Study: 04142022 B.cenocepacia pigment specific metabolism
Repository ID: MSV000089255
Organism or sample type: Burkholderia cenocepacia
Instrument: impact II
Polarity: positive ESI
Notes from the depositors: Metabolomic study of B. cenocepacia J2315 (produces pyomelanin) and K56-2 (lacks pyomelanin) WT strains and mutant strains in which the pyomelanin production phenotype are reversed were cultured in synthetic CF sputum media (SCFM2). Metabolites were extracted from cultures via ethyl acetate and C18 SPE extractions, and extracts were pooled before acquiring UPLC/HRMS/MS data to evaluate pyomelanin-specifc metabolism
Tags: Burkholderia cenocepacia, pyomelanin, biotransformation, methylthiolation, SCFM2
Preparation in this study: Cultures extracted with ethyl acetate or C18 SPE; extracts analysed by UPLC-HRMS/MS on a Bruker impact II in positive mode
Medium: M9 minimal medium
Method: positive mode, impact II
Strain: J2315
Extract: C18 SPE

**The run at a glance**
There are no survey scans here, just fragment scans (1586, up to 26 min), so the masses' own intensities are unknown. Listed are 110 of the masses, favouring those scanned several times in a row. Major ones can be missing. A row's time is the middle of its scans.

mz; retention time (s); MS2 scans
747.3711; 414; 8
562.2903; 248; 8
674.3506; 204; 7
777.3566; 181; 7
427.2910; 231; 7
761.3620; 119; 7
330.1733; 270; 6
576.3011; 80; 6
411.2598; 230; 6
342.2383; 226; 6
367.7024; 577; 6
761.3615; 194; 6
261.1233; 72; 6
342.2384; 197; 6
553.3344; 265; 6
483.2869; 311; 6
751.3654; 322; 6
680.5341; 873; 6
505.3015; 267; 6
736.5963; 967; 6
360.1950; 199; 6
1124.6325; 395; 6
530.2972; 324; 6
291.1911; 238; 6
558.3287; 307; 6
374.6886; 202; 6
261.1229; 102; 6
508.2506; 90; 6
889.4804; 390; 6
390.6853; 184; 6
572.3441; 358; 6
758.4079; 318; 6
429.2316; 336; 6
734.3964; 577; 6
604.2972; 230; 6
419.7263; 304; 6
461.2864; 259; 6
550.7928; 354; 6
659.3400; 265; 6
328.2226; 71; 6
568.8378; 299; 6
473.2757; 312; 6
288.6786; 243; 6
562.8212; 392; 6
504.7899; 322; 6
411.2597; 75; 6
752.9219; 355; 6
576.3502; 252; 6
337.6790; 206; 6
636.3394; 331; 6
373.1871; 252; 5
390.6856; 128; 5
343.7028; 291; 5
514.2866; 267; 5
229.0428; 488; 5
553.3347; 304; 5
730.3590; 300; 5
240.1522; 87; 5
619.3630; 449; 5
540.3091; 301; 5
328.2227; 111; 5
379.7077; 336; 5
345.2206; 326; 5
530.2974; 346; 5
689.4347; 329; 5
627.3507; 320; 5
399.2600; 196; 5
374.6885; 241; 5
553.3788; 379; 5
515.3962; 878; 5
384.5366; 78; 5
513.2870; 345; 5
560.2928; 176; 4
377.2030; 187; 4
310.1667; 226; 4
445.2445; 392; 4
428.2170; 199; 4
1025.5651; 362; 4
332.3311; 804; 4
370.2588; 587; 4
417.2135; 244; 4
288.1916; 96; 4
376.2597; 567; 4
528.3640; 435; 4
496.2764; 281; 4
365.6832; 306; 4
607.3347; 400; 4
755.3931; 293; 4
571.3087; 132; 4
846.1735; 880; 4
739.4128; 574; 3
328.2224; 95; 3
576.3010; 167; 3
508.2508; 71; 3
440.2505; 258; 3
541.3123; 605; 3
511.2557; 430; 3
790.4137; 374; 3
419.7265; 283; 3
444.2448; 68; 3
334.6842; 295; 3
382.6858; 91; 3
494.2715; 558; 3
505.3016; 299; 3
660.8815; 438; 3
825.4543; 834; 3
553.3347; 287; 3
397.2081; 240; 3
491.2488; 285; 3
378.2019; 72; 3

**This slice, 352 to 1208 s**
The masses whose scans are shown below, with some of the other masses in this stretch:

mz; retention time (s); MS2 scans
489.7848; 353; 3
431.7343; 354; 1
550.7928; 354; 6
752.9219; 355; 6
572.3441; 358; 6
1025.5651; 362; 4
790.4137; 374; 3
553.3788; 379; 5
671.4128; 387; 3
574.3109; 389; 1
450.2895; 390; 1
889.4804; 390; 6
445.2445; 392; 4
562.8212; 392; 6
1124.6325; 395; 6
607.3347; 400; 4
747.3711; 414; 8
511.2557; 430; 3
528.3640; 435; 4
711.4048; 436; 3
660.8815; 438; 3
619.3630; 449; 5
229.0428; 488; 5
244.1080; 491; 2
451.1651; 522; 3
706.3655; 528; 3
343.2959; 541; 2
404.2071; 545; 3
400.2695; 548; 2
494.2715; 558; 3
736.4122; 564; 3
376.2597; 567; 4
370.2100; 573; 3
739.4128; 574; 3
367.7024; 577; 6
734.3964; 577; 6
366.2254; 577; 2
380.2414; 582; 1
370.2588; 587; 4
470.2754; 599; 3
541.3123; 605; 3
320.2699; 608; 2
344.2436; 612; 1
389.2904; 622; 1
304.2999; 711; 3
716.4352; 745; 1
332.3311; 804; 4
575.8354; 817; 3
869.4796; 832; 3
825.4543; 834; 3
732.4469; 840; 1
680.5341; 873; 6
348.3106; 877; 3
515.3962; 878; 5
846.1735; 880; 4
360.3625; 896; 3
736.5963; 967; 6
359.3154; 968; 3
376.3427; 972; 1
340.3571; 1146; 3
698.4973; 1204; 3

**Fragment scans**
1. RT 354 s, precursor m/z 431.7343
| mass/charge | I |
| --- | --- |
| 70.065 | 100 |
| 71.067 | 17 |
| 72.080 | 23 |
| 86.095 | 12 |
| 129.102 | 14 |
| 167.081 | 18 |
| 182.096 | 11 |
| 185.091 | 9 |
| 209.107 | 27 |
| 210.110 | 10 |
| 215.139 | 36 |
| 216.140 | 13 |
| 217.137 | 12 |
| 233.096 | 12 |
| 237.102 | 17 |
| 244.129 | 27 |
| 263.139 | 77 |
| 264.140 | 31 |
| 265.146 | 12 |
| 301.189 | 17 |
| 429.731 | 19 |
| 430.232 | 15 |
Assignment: By mass alone: 129.102 C6H13N2O+, 72.080 C4H10N+, 70.065 C4H8N+. Often a marker: 70.065 (proline immonium); isomers are possible.

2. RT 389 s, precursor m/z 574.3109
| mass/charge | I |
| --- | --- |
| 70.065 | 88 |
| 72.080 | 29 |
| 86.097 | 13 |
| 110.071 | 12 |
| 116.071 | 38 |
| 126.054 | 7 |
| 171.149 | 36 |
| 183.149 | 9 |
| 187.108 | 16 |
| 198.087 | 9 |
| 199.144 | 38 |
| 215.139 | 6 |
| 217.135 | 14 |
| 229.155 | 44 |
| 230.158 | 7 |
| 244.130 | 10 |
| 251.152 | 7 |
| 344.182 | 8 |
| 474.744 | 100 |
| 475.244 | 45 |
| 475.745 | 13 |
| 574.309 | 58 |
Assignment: By mass alone: 171.149 C9H19N2O+, 116.071 C5H10NO2+, 110.071 C5H8N3+, 86.097 C5H12N+, 72.080 C4H10N+, 70.065 C4H8N+. Often a marker: 70.065 (proline immonium); isomers are possible.

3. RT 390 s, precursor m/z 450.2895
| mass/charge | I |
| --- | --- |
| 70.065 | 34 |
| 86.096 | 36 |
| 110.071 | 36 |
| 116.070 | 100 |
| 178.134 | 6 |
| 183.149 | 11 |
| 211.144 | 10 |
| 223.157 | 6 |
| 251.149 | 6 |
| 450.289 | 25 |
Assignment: By mass alone: 116.070 C5H10NO2+, 86.096 C5H12N+, 70.065 C4H8N+. Often a marker: 86.096 (leucine or isoleucine immonium), 70.065 (proline immonium); isomers are possible.

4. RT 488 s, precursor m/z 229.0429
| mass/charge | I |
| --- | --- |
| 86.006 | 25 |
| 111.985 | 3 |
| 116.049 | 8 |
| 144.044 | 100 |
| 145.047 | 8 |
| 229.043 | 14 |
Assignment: Likely formula C12H8N2OS ([M+H]+, ion C12H9N2OS+). Likely class: Indoles and derivatives.
Fragment ions: 86.006 C3H4NS+; 116.049 C8H6N+; 144.044 C9H6NO+ (loss of C3H3NS); 229.043 C12H9N2OS+ (precursor)

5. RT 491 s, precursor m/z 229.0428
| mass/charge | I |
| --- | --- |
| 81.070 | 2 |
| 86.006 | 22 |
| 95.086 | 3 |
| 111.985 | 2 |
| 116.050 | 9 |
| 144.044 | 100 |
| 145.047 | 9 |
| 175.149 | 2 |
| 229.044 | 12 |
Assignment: Likely formula C12H8N2OS ([M+H]+, ion C12H9N2OS+).
Fragment ions: 86.006 C3H4NS+; 116.050 C8H6N+; 144.044 C9H6NO+ (loss of C3H3NS); 229.044 C12H9N2OS+ (precursor)

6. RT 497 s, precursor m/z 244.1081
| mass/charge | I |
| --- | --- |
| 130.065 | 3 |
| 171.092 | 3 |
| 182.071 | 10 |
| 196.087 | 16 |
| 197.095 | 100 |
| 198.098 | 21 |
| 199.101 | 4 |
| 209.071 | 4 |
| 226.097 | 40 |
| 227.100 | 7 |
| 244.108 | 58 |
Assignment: Likely formula C13H13N3O2 ([M+H]+, ion C13H14N3O2+).
Fragment ions: 182.071 C11H8N3+ (loss of C2H6O2); 196.087 C12H10N3+ (loss of CH4O2); 197.095 C12H11N3+•; 209.071 C13H9N2O+ (loss of H2O + NH3); 226.097 C13H12N3O+ (loss of H2O); 244.108 C13H14N3O2+ (precursor)

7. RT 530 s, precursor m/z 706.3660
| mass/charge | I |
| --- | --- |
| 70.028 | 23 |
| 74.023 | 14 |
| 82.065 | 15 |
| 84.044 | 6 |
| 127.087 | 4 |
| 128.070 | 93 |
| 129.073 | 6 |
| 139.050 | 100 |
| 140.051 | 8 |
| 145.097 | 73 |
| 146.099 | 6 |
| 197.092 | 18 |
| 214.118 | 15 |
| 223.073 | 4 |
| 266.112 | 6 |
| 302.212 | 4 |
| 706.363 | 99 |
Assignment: Ion C43H49FN3O5+; neutral C43H48FN3O5, RDBE 21; structure open.
Fragment ions: 70.028 C3H4NO+; 74.023 C2H4NO2+; 82.065 C5H8N+; 84.044 C4H6NO+; 127.087 C6H11N2O+; 128.070 C6H10NO2+; 139.050 C6H7N2O2+; 145.097 C6H13N2O2+; 214.118 C9H16N3O3+; 266.112 C12H16N3O4+; 302.212 C16H29FNO3+; 706.363 C43H49FN3O5+ (precursor)

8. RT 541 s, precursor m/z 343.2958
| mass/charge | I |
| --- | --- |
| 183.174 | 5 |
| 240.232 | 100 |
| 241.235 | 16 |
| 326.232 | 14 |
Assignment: Composition C19H39N2O3+; not identified further.
Fragment ions: 183.174 C12H23O+; 240.232 C15H30NO+

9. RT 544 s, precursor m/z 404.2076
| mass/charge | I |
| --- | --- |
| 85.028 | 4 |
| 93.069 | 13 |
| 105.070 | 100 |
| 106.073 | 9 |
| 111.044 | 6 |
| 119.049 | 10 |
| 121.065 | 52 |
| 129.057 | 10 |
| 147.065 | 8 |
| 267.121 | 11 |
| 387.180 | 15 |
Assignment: Likely formula C22H26O6 ([M+NH4]+, ion C22H30NO6+).
Fragment ions: 85.028 C4H5O2+; 93.069 C7H9+; 105.070 C8H9+; 111.044 C6H7O2+; 119.049 C8H7O+; 121.065 C8H9O+; 147.065 C6H11O4+; 267.121 C14H19O5+; 387.180 C22H27O6+ (loss of NH3)
Chance of each structure for C22H26O6 [M+NH4]+: Cc1ccc(C2OC3COC(c4ccc(C)cc4)OC3C(C(O)CO)O2)cc1, p=47%; Cc1ccc(C2OCC(C(O)C(O)C3COC(c4ccc(C)cc4)O3)O2)cc1, p=9%; Cc1ccccc1C1OC2COC(c3ccccc3C)OC2C(C(O)CO)O1, p=4%; Cc1ccc(C2OCC(C3OC(c4ccc(C)cc4)OC3C(O)CO)O2)cc1, p=3%; other, p=37%

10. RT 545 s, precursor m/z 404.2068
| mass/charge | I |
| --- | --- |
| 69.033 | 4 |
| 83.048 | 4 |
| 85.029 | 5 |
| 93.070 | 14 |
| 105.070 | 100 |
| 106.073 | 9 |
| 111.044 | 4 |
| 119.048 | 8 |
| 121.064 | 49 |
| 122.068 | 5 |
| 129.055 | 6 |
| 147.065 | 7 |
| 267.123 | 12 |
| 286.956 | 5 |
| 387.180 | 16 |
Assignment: Composition C22H30NO6+; not identified further.
Fragment ions: 83.048 C5H7O+; 85.029 C4H5O2+; 93.070 C7H9+; 105.070 C8H9+; 111.044 C6H7O2+; 119.048 C8H7O+; 121.064 C8H9O+; 129.055 C6H9O3+; 147.065 C6H11O4+; 267.123 C14H19O5+; 387.180 C22H27O6+ (loss of NH3)

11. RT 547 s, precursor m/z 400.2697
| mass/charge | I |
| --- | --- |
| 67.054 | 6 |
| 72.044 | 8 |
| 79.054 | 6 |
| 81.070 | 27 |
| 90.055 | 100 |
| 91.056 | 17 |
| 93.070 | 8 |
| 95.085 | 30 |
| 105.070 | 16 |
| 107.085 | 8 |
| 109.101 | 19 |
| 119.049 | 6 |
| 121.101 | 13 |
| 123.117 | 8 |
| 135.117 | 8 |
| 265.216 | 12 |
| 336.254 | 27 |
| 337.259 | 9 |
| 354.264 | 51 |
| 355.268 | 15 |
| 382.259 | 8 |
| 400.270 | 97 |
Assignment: Likely formula C21H37NO6 ([M+H]+, ion C21H38NO6+).
Fragment ions: 67.054 C5H7+; 72.044 C3H6NO+; 79.054 C6H7+; 81.070 C6H9+; 90.055 C3H8NO2+; 93.070 C7H9+; 95.085 C7H11+; 105.070 C8H9+; 107.085 C8H11+; 109.101 C8H13+; 119.049 C8H7O+; 121.101 C9H13+; 123.117 C9H15+; 135.117 C10H15+; 265.216 C17H29O2+; 336.254 C20H34NO3+ (loss of CH2O2 + H2O); 354.264 C20H36NO4+ (loss of CH2O2); 382.259 C21H36NO5+ (loss of H2O); 400.270 C21H38NO6+ (precursor)

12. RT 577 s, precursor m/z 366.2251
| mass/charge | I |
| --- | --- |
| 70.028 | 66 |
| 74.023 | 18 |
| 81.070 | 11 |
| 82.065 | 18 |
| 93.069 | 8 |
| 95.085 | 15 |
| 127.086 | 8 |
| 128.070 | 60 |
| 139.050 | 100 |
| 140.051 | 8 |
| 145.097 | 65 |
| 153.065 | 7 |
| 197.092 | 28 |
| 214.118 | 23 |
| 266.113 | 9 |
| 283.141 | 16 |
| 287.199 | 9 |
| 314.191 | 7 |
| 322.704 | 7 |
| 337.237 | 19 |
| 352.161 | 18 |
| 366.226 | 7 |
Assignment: By mass alone: 153.065 C7H9N2O2+, 145.097 C6H13N2O2+, 139.050 C6H7N2O2+, 128.070 C6H10NO2+, 95.085 C7H11+, 93.069 C7H9+, 82.065 C5H8N+, 81.070 C6H9+, 74.023 C2H4NO2+, 70.028 C3H4NO+.

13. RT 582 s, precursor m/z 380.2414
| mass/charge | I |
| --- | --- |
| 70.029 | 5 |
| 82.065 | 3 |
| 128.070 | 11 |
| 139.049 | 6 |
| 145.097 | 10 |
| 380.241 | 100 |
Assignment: Likely formula C19H35NO5 ([M+Na]+, ion C19H35NNaO5+). This ion alone may not settle the call.
Fragment ions: 70.029 C3H4NO+; 82.065 C5H8N+; 128.070 C6H10NO2+; 380.241 C19H35NNaO5+ (precursor)

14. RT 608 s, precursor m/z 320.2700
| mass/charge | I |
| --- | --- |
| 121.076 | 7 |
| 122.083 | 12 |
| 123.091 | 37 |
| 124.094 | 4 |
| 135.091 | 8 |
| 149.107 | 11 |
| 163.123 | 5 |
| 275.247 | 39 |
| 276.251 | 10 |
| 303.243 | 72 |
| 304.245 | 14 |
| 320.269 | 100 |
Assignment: Likely formula C19H33N3O ([M+H]+, ion C19H34N3O+).
Fragment ions: 121.076 C7H9N2+; 123.091 C7H11N2+; 135.091 C8H11N2+; 149.107 C9H13N2+; 163.123 C10H15N2+; 275.247 C18H31N2+ (loss of CH3NO); 303.243 C19H31N2O+ (loss of NH3); 320.269 C19H34N3O+ (precursor)

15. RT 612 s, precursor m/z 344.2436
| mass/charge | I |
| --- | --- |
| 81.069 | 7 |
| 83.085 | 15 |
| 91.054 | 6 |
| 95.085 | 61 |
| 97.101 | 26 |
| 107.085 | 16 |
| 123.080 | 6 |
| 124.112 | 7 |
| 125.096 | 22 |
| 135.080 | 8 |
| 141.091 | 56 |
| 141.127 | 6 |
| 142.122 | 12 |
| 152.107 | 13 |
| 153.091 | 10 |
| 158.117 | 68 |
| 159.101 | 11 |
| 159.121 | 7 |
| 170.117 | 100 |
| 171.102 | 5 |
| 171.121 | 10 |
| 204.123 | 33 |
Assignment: Likely formula C18H33NO5 ([M+H]+, ion C18H34NO5+).
Fragment ions: 81.069 C6H9+; 83.085 C6H11+; 91.054 C7H7+; 95.085 C7H11+; 97.101 C7H13+; 107.085 C8H11+; 123.080 C8H11O+; 124.112 C8H14N+; 125.096 C8H13O+; 135.080 C9H11O+; 141.091 C8H13O2+; 141.127 C9H17O+; 142.122 C8H16NO+; 152.107 C9H14NO+; 153.091 C9H13O2+; 158.117 C8H16NO2+; 159.101 C8H15O3+; 170.117 C9H16NO2+; 171.102 C9H15O3+; 204.123 C9H18NO4+
Chance of each structure for C18H33NO5 [M+H]+: CCCCCCCCC(=O)OOC(=O)CCCCCCCC(N)=O (in silico), p=13%; other, p=87%

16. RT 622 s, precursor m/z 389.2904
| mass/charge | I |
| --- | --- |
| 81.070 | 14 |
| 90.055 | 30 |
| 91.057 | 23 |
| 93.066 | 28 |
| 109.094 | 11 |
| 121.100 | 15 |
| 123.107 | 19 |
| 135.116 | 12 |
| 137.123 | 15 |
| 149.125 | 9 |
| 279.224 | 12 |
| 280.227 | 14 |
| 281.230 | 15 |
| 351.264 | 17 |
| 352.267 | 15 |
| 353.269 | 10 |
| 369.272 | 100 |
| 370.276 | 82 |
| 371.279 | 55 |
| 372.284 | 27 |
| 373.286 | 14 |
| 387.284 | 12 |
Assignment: Neutral losses: H2O to 371.279, 2 H2O to 353.269. By mass alone: 135.116 C10H15+, 90.055 C3H8NO2+, 81.070 C6H9+.

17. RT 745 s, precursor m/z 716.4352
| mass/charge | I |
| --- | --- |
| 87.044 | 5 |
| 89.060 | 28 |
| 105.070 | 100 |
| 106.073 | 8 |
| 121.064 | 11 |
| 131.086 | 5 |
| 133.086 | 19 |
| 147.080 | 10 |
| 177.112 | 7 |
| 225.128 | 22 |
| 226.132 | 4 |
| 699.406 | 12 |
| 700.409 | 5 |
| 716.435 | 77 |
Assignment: Ion formula probably C40H62NO10+.
Fragment ions: 87.044 C4H7O2+; 105.070 C8H9+; 121.064 C8H9O+; 131.086 C10H11+; 147.080 C10H11O+; 225.128 C16H17O+; 699.406 C40H59O10+ (loss of NH3); 716.435 C40H62NO10+ (precursor)

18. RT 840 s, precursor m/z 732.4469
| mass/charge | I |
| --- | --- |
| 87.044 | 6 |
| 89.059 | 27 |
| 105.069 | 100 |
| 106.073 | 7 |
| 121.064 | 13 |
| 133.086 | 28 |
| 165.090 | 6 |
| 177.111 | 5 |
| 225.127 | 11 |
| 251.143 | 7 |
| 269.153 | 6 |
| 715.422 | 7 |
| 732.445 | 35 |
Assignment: By mass alone: 133.086 C6H13O3+, 105.069 C8H9+, 89.059 C4H9O2+, 87.044 C4H7O2+. Often a marker: 133.086 (polyethylene glycol unit), 89.059 (polyethylene glycol unit); isomers are possible.

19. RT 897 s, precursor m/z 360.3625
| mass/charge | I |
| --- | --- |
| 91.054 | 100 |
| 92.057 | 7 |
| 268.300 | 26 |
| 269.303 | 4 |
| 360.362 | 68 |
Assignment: [M]+ of C25H46N: Cetalkonium, CCCCCCCCCCCCCCCC[N+](C)(C)Cc1ccccc1, or an isomer much like it.
Fragment ions: 91.054 C7H7+; 268.300 C18H38N+ (loss of C7H8); 360.362 C25H46N+ (precursor)

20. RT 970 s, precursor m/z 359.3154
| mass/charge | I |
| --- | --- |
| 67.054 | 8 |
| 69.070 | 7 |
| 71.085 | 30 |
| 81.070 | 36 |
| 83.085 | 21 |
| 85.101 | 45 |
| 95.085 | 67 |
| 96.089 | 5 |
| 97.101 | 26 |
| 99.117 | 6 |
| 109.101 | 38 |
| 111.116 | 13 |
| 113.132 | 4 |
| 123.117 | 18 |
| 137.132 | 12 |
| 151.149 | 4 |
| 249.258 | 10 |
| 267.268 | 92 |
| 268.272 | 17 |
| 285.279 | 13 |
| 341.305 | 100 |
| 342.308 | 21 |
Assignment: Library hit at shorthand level: MG 18:0 | C21H42O4 | [M+H]+. Branching and the place of the chain on the backbone are not determined.
Fragment ions: 67.054 C5H7+; 69.070 C5H9+; 71.085 C5H11+; 81.070 C6H9+; 83.085 C6H11+; 85.101 C6H13+; 95.085 C7H11+; 97.101 C7H13+; 99.117 C7H15+; 109.101 C8H13+; 111.116 C8H15+; 123.117 C9H15+; 137.132 C10H17+; 151.149 C11H19+; 249.258 C18H33+; 267.268 C18H35O+ (loss of C3H8O3); 285.279 C18H37O2+ (loss of C3H6O2); 341.305 C21H41O3+ (loss of H2O)

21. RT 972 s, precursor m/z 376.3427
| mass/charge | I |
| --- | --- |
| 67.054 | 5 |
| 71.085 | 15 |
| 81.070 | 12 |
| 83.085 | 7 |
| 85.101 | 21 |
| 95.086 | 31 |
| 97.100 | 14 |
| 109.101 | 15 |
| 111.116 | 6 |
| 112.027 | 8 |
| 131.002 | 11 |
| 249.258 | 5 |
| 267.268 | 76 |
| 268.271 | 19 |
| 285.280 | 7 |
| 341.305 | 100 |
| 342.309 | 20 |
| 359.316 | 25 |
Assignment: Appears at about the same time as scan 20, and together they fit one molecule, C21H42O4, as [M+H]+ there and [M+NH4]+ here. C21H42O4, [M+NH4]+: MG 18:0 or an isomer (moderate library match).
Fragment ions: 71.085 C5H11+; 81.070 C6H9+; 83.085 C6H11+; 85.101 C6H13+; 95.086 C7H11+; 97.100 C7H13+; 109.101 C8H13+; 249.258 C18H33+; 341.305 C21H41O3+ (loss of H2O + NH3)

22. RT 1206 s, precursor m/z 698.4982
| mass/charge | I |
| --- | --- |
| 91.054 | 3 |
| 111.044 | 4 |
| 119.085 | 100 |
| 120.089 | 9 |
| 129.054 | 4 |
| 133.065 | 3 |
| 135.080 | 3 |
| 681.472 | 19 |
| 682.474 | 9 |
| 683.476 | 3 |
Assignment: Ion formula probably C42H68NO7+.
Fragment ions: 119.085 C9H11+; 129.054 C6H9O3+; 681.472 C42H65O7+ (loss of NH3)

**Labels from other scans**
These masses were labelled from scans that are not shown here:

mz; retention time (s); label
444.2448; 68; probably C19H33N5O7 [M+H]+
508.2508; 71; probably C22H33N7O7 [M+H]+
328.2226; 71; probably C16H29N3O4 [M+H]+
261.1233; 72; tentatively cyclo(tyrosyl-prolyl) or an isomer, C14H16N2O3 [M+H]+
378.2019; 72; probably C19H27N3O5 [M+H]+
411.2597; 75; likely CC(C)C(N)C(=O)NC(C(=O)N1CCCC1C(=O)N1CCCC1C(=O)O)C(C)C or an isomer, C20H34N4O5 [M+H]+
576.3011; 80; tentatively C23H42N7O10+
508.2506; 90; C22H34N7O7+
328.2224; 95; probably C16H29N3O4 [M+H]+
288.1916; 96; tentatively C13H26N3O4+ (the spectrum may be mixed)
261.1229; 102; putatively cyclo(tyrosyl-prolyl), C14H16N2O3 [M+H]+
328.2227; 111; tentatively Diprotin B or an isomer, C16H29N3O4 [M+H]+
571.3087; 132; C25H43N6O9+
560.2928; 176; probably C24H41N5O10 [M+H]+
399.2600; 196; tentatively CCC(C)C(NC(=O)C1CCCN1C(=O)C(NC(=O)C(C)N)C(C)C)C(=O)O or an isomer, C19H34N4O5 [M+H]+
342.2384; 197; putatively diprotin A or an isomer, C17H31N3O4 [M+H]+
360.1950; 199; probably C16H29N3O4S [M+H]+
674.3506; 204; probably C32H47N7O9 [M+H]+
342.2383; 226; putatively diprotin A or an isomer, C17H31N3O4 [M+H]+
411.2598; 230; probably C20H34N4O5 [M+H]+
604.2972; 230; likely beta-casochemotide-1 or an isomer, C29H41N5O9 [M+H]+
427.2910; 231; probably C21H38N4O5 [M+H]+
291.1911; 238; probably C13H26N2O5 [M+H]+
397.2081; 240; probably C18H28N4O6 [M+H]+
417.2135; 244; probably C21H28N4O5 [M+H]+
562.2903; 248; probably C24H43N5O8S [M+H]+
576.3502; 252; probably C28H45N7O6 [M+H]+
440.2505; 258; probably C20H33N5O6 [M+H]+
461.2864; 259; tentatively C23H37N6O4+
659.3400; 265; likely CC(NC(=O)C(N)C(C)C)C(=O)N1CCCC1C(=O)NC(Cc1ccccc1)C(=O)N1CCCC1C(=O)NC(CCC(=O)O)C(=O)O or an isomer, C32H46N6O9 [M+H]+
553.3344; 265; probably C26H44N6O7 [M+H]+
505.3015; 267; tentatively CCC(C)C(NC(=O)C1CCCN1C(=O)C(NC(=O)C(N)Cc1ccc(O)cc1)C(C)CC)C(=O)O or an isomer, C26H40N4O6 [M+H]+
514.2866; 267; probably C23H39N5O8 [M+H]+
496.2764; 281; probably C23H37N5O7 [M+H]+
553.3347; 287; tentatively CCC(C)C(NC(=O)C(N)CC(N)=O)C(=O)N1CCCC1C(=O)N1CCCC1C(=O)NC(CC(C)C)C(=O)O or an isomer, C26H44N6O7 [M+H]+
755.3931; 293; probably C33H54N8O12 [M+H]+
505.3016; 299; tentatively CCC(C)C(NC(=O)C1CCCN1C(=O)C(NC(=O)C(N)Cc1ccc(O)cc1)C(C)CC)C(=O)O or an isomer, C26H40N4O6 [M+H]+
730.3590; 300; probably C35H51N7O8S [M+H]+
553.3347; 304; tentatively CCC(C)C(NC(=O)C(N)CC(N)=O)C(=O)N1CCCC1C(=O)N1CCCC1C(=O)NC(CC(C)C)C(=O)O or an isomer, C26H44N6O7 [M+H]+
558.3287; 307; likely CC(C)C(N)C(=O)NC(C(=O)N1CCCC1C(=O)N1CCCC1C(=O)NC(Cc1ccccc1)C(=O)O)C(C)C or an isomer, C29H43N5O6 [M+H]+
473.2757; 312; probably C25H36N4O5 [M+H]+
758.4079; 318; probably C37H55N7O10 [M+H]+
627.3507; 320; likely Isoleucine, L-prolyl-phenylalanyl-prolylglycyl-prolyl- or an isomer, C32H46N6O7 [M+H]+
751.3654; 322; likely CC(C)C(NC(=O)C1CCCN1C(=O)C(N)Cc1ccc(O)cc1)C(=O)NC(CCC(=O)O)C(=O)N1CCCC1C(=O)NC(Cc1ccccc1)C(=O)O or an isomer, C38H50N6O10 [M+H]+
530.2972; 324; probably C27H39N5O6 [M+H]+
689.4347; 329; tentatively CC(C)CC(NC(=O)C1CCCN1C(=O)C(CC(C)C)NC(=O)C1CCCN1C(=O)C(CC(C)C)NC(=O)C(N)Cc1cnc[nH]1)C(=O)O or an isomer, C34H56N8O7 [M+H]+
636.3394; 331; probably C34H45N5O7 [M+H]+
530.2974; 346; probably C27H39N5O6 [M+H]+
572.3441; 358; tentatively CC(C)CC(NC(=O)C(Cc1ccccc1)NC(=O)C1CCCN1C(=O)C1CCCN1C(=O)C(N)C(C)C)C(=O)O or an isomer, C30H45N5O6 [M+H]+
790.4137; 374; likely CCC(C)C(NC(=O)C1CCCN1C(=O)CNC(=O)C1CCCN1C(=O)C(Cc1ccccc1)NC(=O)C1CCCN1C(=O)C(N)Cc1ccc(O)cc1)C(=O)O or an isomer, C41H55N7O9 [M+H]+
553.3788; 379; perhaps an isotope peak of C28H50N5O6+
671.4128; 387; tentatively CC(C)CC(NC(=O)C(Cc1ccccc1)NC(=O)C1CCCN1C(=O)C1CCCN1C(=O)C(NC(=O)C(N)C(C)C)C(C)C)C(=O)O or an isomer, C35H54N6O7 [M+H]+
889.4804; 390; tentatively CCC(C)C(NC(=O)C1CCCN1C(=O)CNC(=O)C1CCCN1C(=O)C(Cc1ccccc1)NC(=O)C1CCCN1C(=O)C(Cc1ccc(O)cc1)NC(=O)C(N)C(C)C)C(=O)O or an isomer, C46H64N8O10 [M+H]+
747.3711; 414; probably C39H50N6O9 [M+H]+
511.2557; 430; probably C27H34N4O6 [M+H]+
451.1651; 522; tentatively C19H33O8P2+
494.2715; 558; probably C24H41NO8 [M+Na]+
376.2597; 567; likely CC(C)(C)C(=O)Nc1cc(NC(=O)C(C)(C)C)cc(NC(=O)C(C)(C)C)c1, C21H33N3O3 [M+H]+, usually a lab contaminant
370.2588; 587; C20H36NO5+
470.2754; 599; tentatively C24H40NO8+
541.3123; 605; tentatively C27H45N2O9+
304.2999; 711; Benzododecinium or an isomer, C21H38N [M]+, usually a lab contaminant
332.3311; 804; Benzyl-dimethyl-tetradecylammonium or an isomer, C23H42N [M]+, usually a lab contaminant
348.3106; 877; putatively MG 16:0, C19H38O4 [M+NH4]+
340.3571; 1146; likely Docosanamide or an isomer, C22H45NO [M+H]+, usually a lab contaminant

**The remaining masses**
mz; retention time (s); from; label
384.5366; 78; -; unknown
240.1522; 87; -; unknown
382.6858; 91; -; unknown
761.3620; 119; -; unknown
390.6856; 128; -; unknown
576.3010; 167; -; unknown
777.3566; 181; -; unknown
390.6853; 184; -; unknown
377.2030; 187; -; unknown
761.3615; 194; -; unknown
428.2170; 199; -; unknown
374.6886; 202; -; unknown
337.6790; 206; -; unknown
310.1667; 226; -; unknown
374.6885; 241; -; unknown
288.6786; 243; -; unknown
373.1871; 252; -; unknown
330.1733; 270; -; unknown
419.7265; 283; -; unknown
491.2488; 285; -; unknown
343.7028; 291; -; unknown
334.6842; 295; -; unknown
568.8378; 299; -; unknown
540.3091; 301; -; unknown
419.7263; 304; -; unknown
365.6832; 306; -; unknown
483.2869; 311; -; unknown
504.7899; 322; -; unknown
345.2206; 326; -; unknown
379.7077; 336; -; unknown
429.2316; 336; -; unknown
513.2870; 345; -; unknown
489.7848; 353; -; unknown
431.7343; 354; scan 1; unknown
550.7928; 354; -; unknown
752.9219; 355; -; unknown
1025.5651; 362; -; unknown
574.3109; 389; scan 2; unknown
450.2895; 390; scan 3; unknown
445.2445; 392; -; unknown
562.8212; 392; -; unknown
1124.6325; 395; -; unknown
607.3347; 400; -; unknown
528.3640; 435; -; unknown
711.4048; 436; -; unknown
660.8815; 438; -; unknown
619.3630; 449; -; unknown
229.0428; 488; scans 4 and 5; probably C12H8N2OS [M+H]+
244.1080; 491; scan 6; probably C13H13N3O2 [M+H]+
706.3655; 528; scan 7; C43H49FN3O5+
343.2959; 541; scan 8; C19H39N2O3+
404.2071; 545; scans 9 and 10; probably C22H26O6 [M+NH4]+
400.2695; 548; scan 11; probably C21H37NO6 [M+H]+
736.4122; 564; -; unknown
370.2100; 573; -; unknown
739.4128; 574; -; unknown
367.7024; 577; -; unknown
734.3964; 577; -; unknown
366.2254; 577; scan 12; unknown
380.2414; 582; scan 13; probably C19H35NO5 [M+Na]+
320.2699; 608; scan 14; probably C19H33N3O [M+H]+
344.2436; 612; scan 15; probably C18H33NO5 [M+H]+
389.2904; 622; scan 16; unknown
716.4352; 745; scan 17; tentatively C40H62NO10+
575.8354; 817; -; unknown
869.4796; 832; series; likely an ethoxylated polymer, in a series with steps of C2H4O
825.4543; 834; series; likely an ethoxylated polymer, in a series with steps of C2H4O
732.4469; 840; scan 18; unknown
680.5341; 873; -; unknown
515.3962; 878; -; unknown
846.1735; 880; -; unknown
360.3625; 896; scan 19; Cetalkonium or an isomer, C25H46N [M]+, usually a lab contaminant
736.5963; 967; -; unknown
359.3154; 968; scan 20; putatively MG 18:0, C21H42O4 [M+H]+
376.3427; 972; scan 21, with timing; probably [M+NH4]+ of the molecule that gives 359.3154 (putatively MG 18:0)
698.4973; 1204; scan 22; tentatively C42H68NO7+

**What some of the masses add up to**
- At 968 s, 2 masses probably come from one molecule, putatively MG 18:0 (C21H42O4): 359.3154 [M+H]+ and 376.3427 [M+NH4]+.